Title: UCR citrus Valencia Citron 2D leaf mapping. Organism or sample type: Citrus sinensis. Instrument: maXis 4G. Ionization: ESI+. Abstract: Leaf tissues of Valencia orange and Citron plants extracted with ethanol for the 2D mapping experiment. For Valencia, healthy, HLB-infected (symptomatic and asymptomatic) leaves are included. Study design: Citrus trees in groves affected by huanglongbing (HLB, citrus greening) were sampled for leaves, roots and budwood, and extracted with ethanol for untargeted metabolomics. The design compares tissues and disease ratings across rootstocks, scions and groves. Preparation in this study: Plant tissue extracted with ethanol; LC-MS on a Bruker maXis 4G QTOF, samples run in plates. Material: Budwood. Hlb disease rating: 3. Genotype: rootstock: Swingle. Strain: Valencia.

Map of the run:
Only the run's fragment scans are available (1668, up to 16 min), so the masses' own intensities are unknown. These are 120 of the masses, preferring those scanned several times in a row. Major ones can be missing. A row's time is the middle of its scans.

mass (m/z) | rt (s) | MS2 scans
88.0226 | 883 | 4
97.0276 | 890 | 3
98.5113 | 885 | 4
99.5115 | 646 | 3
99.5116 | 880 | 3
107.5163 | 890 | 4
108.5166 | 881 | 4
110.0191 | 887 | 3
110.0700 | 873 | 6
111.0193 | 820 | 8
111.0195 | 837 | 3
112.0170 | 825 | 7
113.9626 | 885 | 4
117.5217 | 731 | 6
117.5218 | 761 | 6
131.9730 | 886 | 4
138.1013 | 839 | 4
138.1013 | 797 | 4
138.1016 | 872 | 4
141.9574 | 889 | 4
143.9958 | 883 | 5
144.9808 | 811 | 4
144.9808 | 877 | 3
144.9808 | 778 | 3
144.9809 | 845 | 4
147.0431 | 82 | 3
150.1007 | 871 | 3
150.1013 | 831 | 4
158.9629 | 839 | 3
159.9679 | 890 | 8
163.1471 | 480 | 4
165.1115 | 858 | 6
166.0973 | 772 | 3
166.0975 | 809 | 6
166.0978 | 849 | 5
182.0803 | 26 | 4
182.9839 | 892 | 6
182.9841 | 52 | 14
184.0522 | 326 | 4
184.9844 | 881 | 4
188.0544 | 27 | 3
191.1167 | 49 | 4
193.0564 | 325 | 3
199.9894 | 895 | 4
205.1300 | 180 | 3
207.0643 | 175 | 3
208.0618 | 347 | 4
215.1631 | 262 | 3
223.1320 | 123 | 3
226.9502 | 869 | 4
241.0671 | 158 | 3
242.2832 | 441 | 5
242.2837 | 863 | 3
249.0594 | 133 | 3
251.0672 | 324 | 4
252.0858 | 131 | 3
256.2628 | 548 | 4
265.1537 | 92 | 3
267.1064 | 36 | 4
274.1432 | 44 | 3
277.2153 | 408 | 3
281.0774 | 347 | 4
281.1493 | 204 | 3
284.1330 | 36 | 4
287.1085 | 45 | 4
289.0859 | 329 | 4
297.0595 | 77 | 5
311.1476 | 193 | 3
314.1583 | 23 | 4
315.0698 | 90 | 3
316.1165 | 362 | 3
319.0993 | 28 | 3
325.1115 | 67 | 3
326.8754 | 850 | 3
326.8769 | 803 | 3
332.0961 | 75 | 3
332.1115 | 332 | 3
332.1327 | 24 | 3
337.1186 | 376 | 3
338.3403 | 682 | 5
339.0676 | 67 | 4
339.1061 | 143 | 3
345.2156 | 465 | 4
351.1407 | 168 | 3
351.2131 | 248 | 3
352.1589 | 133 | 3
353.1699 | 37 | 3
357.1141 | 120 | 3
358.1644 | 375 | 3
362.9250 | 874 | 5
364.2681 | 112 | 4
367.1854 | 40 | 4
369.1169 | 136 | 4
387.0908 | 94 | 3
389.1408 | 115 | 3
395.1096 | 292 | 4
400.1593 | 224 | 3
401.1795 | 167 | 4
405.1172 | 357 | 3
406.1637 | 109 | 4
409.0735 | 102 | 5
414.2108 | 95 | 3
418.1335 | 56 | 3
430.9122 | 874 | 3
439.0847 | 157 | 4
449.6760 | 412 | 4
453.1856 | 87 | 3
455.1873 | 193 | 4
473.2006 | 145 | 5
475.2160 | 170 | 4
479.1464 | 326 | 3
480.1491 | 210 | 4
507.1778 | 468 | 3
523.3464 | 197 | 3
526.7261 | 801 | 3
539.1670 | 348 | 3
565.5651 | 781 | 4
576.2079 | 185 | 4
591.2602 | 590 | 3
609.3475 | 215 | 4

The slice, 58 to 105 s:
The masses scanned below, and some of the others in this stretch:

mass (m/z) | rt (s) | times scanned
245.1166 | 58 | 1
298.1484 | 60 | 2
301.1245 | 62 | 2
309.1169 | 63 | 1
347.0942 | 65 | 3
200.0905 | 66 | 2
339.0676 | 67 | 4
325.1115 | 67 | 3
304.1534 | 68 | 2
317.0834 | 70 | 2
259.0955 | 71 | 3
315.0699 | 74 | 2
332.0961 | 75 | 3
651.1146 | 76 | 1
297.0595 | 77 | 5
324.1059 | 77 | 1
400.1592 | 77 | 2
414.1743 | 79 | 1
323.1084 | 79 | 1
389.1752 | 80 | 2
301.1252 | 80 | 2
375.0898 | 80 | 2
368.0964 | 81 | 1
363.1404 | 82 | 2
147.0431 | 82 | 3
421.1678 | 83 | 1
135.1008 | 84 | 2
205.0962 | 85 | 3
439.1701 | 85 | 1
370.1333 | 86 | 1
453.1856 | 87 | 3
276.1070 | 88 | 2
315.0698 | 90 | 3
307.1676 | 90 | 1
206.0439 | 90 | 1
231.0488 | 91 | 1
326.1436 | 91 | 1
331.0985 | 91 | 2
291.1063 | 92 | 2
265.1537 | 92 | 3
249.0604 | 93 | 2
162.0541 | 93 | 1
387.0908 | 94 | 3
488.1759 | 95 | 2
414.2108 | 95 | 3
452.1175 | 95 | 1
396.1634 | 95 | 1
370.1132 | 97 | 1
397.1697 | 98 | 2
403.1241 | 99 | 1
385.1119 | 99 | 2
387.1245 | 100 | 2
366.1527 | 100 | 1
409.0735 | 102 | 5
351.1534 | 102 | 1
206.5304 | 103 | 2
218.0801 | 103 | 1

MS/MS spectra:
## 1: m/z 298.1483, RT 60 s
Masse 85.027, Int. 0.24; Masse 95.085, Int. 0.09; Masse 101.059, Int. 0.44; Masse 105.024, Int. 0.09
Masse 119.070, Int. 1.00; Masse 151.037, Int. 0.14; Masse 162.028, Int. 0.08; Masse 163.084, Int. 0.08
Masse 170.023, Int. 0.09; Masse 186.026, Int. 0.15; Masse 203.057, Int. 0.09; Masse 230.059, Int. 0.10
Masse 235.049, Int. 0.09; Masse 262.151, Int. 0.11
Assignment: Small ions: 119.070 C5H11O3+, 95.085 C7H11+. Tentative formulas, best first: C11H24NO8+ 0.10. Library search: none.

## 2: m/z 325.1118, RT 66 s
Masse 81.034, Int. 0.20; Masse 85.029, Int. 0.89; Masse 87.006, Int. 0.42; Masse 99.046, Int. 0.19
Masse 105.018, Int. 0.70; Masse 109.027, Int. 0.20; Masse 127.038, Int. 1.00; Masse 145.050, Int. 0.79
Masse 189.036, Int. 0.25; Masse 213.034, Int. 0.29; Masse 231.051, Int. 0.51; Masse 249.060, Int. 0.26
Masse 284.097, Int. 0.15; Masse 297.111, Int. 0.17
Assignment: Ion formula C12H21O10+; adduct and structure open. (p = 0.93).
Annotated peaks:
81.034 C5H5O+
85.029 C4H5O2+
87.006 C3H3O3+
105.018 C3H5O4+
109.027 C6H5O2+
127.038 C6H7O3+
145.050 C6H9O4+
231.051 C9H11O7+
249.060 C9H13O8+ (loss of C3H8O2)

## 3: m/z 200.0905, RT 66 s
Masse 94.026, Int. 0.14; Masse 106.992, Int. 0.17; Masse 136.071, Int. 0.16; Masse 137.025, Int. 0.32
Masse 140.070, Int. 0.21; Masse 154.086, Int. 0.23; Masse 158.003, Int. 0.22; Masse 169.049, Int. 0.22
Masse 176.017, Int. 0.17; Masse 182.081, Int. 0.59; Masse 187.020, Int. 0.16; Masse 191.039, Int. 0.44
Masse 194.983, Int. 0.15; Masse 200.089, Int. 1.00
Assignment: Precursor loses H2O to 182.081, CH5N to 169.049, CH2O2 to 154.086, C2H4O2 to 140.070. No confident formula. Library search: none.

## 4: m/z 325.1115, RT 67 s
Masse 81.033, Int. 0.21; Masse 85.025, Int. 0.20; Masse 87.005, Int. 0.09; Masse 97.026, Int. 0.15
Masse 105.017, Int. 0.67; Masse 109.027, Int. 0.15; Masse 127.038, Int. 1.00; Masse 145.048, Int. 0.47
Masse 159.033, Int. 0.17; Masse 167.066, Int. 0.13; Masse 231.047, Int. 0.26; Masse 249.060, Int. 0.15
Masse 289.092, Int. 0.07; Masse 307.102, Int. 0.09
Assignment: Ion formula C12H21O10+; adduct and structure open. (p = 1.00).
Annotated peaks:
81.033 C5H5O+
105.017 C3H5O4+
109.027 C6H5O2+
127.038 C6H7O3+
145.048 C6H9O4+
249.060 C9H13O8+ (loss of C3H8O2)
289.092 C12H17O8+ (loss of 2 H2O)
307.102 C12H19O9+ (loss of H2O)

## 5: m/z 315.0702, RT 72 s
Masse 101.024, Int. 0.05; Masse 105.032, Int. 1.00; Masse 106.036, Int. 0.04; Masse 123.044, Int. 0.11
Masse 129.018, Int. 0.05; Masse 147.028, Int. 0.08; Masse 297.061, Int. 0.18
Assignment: Ion formula C13H15O9+; adduct and structure open. (p = 0.99).
Annotated peaks:
101.024 C4H5O3+
105.032 C7H5O+
123.044 C7H7O2+
129.018 C5H5O4+
147.028 C5H7O5+
297.061 C13H13O8+ (loss of H2O)

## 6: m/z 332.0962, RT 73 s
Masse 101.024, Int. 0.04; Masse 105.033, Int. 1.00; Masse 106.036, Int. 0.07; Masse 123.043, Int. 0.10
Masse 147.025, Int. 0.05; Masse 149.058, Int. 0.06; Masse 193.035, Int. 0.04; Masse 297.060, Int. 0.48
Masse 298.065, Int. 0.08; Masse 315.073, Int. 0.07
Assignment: C13H18NO9+; most likely C13H14O9 as [M+NH4]+. No structure assigned. (p = 0.98).
Annotated peaks:
101.024 C4H5O3+
105.033 C7H5O+
123.043 C7H7O2+
193.035 C6H9O7+
297.060 C13H13O8+ (loss of H2O + NH3)
315.073 C13H15O9+ (loss of NH3)
Possible structures for C13H14O9 [M+NH4]+ (probability):
2-benzoyloxy-3,4,5-trihydroxyhexanedioic acid, O=C(OC(C(=O)O)C(O)C(O)C(O)C(=O)O)c1ccccc1: 50%
O=C(OC(C(O)C(=O)O)C(O)C(O)C(=O)O)c1ccccc1 (in silico): 4%
something else: 46%

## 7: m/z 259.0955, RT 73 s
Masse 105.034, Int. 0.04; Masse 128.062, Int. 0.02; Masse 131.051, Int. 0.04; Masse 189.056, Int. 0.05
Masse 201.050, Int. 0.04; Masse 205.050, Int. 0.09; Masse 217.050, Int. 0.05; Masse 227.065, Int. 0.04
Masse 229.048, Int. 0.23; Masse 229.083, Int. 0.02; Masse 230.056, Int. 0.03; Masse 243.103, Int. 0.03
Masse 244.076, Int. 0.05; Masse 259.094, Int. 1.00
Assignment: Ion formula C15H15O4+; adduct and structure open. (p = 0.91).
Annotated peaks:
105.034 C7H5O+
189.056 C11H9O3+ (loss of C4H6O)
205.050 C11H9O4+ (loss of C4H6)
217.050 C12H9O4+ (loss of C3H6)
229.048 C13H9O4+ (loss of C2H6)
259.094 precursor
Possible structures for C15H14O4 [M+H]+ (probability):
5-Methoxyseselin, COc1cc2c(c3oc(=O)ccc13)C=CC(C)(C)O2: 10%
Alloxanthoxyletin, COc1cc2oc(=O)ccc2c2c1C=CC(C)(C)O2: 6%
Ptaeroxylin, CC1=CCc2c(cc3oc(C)cc(=O)c3c2O)OC1: 4%
Xanthoxyletin, COc1c2c(cc3oc(=O)ccc13)OC(C)(C)C=C2: 3%
something else: 77%

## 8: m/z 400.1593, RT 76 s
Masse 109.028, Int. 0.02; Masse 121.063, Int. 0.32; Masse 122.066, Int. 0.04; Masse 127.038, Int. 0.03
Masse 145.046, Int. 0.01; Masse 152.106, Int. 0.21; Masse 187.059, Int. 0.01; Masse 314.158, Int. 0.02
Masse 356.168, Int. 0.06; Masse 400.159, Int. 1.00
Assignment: C18H26NO9+; most likely C18H25NO9 as [M+H]+. No structure assigned. (p = 0.99). Class: Organooxygen compounds.
Annotated peaks:
109.028 C6H5O2+
121.063 C8H9O+
127.038 C6H7O3+
152.106 C9H14NO+
187.059 C8H11O5+
314.158 C15H24NO6+ (loss of C3H2O3)
356.168 C17H26NO7+ (loss of CO2)
400.159 precursor
Possible structures for C18H25NO9 [M+H]+ (probability):
CNCCc1ccc(OC2OC(COC(=O)CC(=O)O)C(O)C(O)C2O)cc1 (in silico): 22%
something else: 78%

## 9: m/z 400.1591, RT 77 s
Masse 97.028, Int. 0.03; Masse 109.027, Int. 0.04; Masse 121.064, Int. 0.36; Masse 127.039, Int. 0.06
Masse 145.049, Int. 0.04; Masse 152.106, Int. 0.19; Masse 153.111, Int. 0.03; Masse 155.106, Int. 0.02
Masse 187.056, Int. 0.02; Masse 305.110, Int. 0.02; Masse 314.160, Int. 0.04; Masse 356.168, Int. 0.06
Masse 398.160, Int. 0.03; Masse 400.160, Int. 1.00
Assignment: C18H26NO9+; most likely C18H25NO9 as [M+H]+. No structure assigned. (p = 0.93). Class: Organooxygen compounds.
Annotated peaks:
97.028 C5H5O2+
109.027 C6H5O2+
121.064 C8H9O+
127.039 C6H7O3+
145.049 C6H9O4+
152.106 C9H14NO+
155.106 C9H15O2+
314.160 C15H24NO6+ (loss of C3H2O3)
356.168 C17H26NO7+ (loss of CO2)
400.160 precursor
Possible structures for C18H25NO9 [M+H]+ (probability):
CNCCc1ccc(OC2OC(COC(=O)CC(=O)O)C(O)C(O)C2O)cc1 (in silico): 22%
something else: 78%

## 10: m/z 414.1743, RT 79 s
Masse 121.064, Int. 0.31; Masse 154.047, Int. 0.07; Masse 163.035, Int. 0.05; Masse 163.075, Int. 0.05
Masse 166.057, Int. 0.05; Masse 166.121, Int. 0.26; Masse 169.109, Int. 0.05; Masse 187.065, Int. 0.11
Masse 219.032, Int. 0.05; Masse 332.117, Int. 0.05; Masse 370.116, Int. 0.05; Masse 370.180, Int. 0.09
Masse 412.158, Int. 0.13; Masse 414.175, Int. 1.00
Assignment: Ion formula probably C19H28NO9+. This ion alone may not settle the call.

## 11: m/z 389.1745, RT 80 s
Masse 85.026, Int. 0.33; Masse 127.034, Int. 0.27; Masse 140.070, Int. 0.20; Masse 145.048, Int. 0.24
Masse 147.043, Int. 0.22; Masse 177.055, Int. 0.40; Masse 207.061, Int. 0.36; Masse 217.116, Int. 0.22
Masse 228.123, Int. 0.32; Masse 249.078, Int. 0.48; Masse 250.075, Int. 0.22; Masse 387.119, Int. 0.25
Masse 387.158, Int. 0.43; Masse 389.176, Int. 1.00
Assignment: No confident formula. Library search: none.

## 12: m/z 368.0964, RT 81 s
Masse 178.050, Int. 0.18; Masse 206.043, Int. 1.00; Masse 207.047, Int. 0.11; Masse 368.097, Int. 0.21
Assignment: C16H18NO9+; most likely C16H17NO9 as [M+H]+. No structure assigned. (p = 0.99).
Annotated peaks:
178.050 C9H8NO3+
206.043 C10H8NO4+
368.097 precursor
Possible structures for C16H17NO9 [M+H]+ (probability):
Xanthurenate-8-O-glucoside, O=C(O)c1cc(O)c2cccc(OC3OC(CO)C(O)C(O)C3O)c2n1: 16%
something else: 84%

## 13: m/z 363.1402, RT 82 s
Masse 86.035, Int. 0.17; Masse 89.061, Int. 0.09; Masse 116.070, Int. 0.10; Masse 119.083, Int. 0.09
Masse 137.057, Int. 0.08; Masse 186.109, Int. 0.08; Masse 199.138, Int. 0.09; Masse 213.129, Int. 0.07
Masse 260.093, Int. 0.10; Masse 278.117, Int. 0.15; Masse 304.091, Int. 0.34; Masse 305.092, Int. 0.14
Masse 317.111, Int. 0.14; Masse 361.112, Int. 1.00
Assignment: Small ions: 116.070 C5H10NO2+, 89.061 C4H9O2+. No confident formula. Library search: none.

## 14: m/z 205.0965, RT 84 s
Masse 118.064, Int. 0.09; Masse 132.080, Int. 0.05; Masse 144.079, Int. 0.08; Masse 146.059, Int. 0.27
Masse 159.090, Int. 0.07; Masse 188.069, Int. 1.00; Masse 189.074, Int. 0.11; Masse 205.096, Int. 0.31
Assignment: Level 2: Tryptophan | C11H12N2O2 | [M+H]+ | NC(Cc1c[nH]c2ccccc12)C(=O)O Could also be O=C(O)CNCc1c[nH]c2ccccc12. Belongs to Organoheterocyclic compounds / Indoles and derivatives.
Annotated peaks:
118.064 C8H8N+ (loss of C3H5NO2)
132.080 C9H10N+ (loss of C2H3NO2)
144.079 C10H10N+ (loss of CH3NO2)
146.059 C9H8NO+ (loss of C2H5NO)
159.090 C10H11N2+ (loss of CH2O2)
188.069 C11H10NO2+ (loss of NH3)
205.096 precursor

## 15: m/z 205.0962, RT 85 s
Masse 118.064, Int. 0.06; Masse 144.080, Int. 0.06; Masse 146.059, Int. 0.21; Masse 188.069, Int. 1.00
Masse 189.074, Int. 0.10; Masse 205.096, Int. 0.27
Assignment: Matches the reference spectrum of Tryptophan. Formula C11H12N2O2, ion [M+H]+, structure c1ccc2c(CC(N)C(=O)O)c[nH]c2c1. The isomer O=C(O)CNCc1c[nH]c2ccccc12 fits about as well.
Annotated peaks:
118.064 C8H8N+ (loss of C3H5NO2)
144.080 C10H10N+ (loss of CH3NO2)
146.059 C9H8NO+ (loss of C2H5NO)
188.069 C11H10NO2+ (loss of NH3)
205.096 precursor

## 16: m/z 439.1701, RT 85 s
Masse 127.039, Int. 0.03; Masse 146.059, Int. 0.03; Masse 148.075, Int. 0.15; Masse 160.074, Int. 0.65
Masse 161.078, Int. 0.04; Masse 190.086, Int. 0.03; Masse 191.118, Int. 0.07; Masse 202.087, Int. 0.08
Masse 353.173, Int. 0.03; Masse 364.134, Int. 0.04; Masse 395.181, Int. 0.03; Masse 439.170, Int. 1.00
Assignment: C20H27N2O9+; most likely C20H26N2O9 as [M+H]+. No structure assigned. (p = 0.97).
Annotated peaks:
127.039 C6H7O3+
146.059 C9H8NO+
148.075 C9H10NO+
160.074 C10H10NO+
190.086 C11H12NO2+
191.118 C11H15N2O+
202.087 C12H12NO2+
353.173 C17H25N2O6+ (loss of C3H2O3)
395.181 C19H27N2O7+ (loss of CO2)
439.170 precursor
Possible structures for C20H26N2O9 [M+H]+ (probability):
CNCCc1c[nH]c2ccc(OC3OC(COC(=O)CC(=O)O)C(O)C(O)C3O)cc12 (in silico): 18%
something else: 82%

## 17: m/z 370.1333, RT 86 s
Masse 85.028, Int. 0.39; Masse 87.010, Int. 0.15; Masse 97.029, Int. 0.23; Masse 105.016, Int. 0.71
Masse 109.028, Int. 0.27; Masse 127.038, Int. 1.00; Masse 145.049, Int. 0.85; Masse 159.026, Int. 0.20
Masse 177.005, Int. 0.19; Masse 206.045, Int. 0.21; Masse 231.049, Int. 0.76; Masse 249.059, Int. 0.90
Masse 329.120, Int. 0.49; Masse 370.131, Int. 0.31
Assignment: Ion formula C13H24NO11+; adduct and structure open. (p = 0.98).
Annotated peaks:
85.028 C4H5O2+
97.029 C5H5O2+
109.028 C6H5O2+
127.038 C6H7O3+
145.049 C6H9O4+
206.045 C10H8NO4+
249.059 C9H13O8+
370.131 precursor

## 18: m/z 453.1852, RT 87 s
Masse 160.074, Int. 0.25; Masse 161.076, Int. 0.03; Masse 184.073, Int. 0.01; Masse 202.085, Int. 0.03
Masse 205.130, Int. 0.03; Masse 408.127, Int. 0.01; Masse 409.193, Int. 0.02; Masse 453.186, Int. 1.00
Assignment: C21H29N2O9+; most likely C21H28N2O9 as [M+H]+. No structure assigned. (p = 0.94).
Annotated peaks:
160.074 C10H10NO+
202.085 C12H12NO2+
408.127 C19H22NO9+ (loss of C2H7N)
409.193 C20H29N2O7+ (loss of CO2)
453.186 precursor
Possible structures for C21H28N2O9 [M+H]+ (probability):
CN(C)CCc1c[nH]c2ccc(OC3OC(COC(=O)CC(=O)O)C(O)C(O)C3O)cc12 (in silico): 12%
CN(C)CCc1c[nH]c2cccc(OC3OC(COC(=O)CC(=O)O)C(O)C(O)C3O)c12 (in silico): 6%
something else: 82%

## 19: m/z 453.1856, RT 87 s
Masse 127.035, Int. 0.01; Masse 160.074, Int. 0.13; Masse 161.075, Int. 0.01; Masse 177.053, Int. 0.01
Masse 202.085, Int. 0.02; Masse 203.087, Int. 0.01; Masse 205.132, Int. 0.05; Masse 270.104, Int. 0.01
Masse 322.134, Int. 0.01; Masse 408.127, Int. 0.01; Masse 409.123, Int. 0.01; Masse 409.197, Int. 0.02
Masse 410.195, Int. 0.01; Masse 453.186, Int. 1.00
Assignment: C21H29N2O9+; most likely C21H28N2O9 as [M+H]+. No structure assigned. (p = 0.95).
Annotated peaks:
160.074 C10H10NO+
177.053 C10H9O3+
202.085 C12H12NO2+
205.132 C12H17N2O+
408.127 C19H22NO9+ (loss of C2H7N)
409.123 C18H21N2O9+ (loss of C3H8)
409.197 C20H29N2O7+ (loss of CO2)
453.186 precursor
Possible structures for C21H28N2O9 [M+H]+ (probability):
CN(C)CCc1c[nH]c2ccc(OC3OC(COC(=O)CC(=O)O)C(O)C(O)C3O)cc12 (in silico): 10%
something else: 90%

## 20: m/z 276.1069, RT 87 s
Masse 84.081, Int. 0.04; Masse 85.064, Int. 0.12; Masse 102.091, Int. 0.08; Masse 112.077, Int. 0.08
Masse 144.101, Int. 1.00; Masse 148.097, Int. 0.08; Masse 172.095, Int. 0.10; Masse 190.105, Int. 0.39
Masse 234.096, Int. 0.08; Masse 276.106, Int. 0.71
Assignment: C11H18NO7+; most likely C11H17NO7 as [M+H]+. No structure assigned. (p = 0.96). Class: Carboxylic acids and derivatives.
Annotated peaks:
84.081 C5H10N+
85.064 C5H9O+
102.091 C5H12NO+
144.101 C7H14NO2+
148.097 C6H14NO3+
234.096 C9H16NO6+ (loss of C2H2O)
276.106 precursor

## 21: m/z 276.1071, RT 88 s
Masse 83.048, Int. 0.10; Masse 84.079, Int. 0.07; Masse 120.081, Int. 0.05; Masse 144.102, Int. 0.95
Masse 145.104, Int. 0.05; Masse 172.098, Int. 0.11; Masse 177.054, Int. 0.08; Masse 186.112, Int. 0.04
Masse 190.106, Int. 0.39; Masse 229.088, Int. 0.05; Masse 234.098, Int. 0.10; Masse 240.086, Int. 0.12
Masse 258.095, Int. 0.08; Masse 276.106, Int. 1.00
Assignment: Ion formula C11H18NO7+; adduct and structure open. (p = 1.00). Class: Carboxylic acids and derivatives.
Annotated peaks:
83.048 C5H7O+
84.079 C5H10N+
120.081 C8H10N+
144.102 C7H14NO2+
172.098 C8H14NO3+
177.054 C10H9O3+
186.112 C9H16NO3+ (loss of C2H2O4)
190.106 C8H16NO4+ (loss of C3H2O3)
234.098 C9H16NO6+ (loss of C2H2O)
240.086 C11H14NO5+ (loss of 2 H2O)
258.095 C11H16NO6+ (loss of H2O)
276.106 precursor

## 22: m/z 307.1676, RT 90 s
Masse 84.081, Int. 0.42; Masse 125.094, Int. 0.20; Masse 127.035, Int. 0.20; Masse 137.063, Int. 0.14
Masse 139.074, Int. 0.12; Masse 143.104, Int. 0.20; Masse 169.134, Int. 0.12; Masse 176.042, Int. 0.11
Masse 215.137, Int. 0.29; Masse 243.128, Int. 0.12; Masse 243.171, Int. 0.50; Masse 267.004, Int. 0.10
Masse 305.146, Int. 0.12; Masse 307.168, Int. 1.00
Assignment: Small ions: 84.081 C5H10N+. Commonly read as 84.081 (lysine or pipecolate immonium), though other structures fit. No confident formula. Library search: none.

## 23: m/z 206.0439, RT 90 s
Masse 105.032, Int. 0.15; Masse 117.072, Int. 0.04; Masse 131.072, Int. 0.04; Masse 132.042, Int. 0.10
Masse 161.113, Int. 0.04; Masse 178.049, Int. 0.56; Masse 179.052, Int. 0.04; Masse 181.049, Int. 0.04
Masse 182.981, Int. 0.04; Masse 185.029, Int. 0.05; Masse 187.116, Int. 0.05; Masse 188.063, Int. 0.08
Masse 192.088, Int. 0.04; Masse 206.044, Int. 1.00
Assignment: C10H8NO4+; most likely C10H7NO4 as [M+H]+. No structure assigned. (p = 0.91).
Annotated peaks:
105.032 C7H5O+
178.049 C9H8NO3+ (loss of CO)
206.044 precursor
Possible structures for C10H7NO4 [M+H]+ (probability):
xanthurenic acid, O=C(O)c1cc(O)c2cccc(O)c2n1: 34%
6-hydroxykynurenic acid, O=C(O)c1cc(=O)c2cc(O)ccc2[nH]1: 4%
something else: 62%

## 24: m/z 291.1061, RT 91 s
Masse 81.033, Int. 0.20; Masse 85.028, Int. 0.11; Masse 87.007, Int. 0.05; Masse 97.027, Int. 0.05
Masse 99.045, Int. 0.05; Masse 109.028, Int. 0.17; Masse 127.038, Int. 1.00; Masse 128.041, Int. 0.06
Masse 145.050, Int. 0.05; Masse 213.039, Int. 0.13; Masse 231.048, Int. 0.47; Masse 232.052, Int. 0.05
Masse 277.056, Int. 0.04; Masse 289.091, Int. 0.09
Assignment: Ion formula C12H19O8+; adduct and structure open. (p = 1.00). Class: Organooxygen compounds.
Annotated peaks:
81.033 C5H5O+
85.028 C4H5O2+
87.007 C3H3O3+
97.027 C5H5O2+
99.045 C5H7O2+
109.028 C6H5O2+
127.038 C6H7O3+
145.050 C6H9O4+
213.039 C9H9O6+
Possible structures for C12H20O9 [M+H-H2O]+ (probability):
CC(C)OC1OC(COC(=O)CC(=O)O)C(O)C(O)C1O (in silico): 18%
something else: 82%

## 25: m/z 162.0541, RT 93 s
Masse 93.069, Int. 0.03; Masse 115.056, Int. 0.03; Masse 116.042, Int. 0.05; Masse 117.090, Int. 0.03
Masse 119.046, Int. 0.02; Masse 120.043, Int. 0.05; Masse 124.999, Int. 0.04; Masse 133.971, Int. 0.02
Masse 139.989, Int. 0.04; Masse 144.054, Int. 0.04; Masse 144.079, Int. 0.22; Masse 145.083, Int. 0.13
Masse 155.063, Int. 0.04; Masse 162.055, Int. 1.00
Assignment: Ion formula C9H8NO2+; adduct and structure open. A better scan would help confirm this.

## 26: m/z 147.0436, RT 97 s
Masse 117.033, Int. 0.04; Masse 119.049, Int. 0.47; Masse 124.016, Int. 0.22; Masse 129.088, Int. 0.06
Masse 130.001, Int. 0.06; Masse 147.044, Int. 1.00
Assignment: Ion formula C9H7O2+; adduct and structure open. (p = 0.99).
Annotated peaks:
117.033 C8H5O+ (loss of CH2O)
119.049 C8H7O+ (loss of CO)
147.044 precursor

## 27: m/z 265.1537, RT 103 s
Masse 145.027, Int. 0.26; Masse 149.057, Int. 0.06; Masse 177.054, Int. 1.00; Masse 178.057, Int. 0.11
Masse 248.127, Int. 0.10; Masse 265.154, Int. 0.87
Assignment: Putatively Feruloylputrescine (C14H20N2O3, [M+H]+): COc1cc(C=CC(=O)NCCCCN)ccc1O.
Annotated peaks:
145.027 C9H5O2+
177.054 C10H9O3+ feruloyl acylium
248.127 C14H18NO3+ (loss of NH3)
265.154 precursor

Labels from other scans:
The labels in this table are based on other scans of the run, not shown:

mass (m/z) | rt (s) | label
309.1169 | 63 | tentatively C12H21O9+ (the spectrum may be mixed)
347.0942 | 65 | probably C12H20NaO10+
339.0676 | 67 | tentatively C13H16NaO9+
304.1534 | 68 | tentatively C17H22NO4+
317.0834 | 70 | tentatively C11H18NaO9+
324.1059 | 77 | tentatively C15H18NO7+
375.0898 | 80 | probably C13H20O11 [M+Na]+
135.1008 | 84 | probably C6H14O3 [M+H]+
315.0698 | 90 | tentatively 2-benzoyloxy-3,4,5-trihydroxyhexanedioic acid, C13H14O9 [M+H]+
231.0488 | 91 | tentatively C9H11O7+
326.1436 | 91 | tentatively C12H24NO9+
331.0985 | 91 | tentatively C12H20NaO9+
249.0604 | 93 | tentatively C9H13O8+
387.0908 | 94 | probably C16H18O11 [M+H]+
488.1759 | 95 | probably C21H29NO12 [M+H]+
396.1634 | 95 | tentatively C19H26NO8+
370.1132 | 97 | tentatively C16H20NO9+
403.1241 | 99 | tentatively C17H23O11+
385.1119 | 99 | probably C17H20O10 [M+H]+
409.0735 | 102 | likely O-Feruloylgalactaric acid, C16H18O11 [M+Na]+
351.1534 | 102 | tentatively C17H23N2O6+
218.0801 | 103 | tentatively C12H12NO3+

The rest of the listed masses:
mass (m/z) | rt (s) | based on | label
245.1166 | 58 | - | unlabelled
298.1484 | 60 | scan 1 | unlabelled
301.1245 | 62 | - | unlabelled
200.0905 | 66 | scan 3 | unlabelled
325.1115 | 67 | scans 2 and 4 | C12H21O10+
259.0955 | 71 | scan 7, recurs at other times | C15H15O4+ (perhaps background, or a peak's tail)
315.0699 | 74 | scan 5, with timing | probably [M+H]+ of the molecule that gives 332.0961 (C13H14O9)
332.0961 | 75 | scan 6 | probably C13H14O9 [M+NH4]+
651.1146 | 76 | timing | probably [2M+Na]+ of the molecule that gives 332.0961 (C13H14O9)
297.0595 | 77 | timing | probably [M+H-H2O]+ of the molecule that gives 332.0961 (C13H14O9)
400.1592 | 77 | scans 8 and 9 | probably C18H25NO9 [M+H]+
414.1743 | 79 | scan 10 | tentatively C19H28NO9+
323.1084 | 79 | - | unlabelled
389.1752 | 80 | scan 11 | unlabelled
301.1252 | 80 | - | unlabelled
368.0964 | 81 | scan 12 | probably C16H17NO9 [M+H]+
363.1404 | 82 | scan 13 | unlabelled
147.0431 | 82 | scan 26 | C9H7O2+
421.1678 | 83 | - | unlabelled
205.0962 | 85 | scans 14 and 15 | putatively Tryptophan or an isomer, C11H12N2O2 [M+H]+
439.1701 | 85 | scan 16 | probably C20H26N2O9 [M+H]+
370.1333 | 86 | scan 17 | C13H24NO11+
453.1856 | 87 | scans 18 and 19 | probably C21H28N2O9 [M+H]+
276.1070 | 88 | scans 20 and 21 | probably C11H17NO7 [M+H]+
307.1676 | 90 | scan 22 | unlabelled
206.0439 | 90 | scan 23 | probably C10H7NO4 [M+H]+
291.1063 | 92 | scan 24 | C12H19O8+
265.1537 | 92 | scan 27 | putatively Feruloylputrescine, C14H20N2O3 [M+H]+
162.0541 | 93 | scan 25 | probably C9H8NO2+
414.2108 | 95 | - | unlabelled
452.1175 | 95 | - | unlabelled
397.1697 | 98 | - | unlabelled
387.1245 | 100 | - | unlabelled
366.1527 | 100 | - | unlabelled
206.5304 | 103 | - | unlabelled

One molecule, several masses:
- At 75 s, 4 masses probably come from one molecule, C13H14O9: 332.0961 [M+NH4]+, 315.0699 [M+H]+, 297.0595 [M+H-H2O]+ and 651.1146 [2M+Na]+.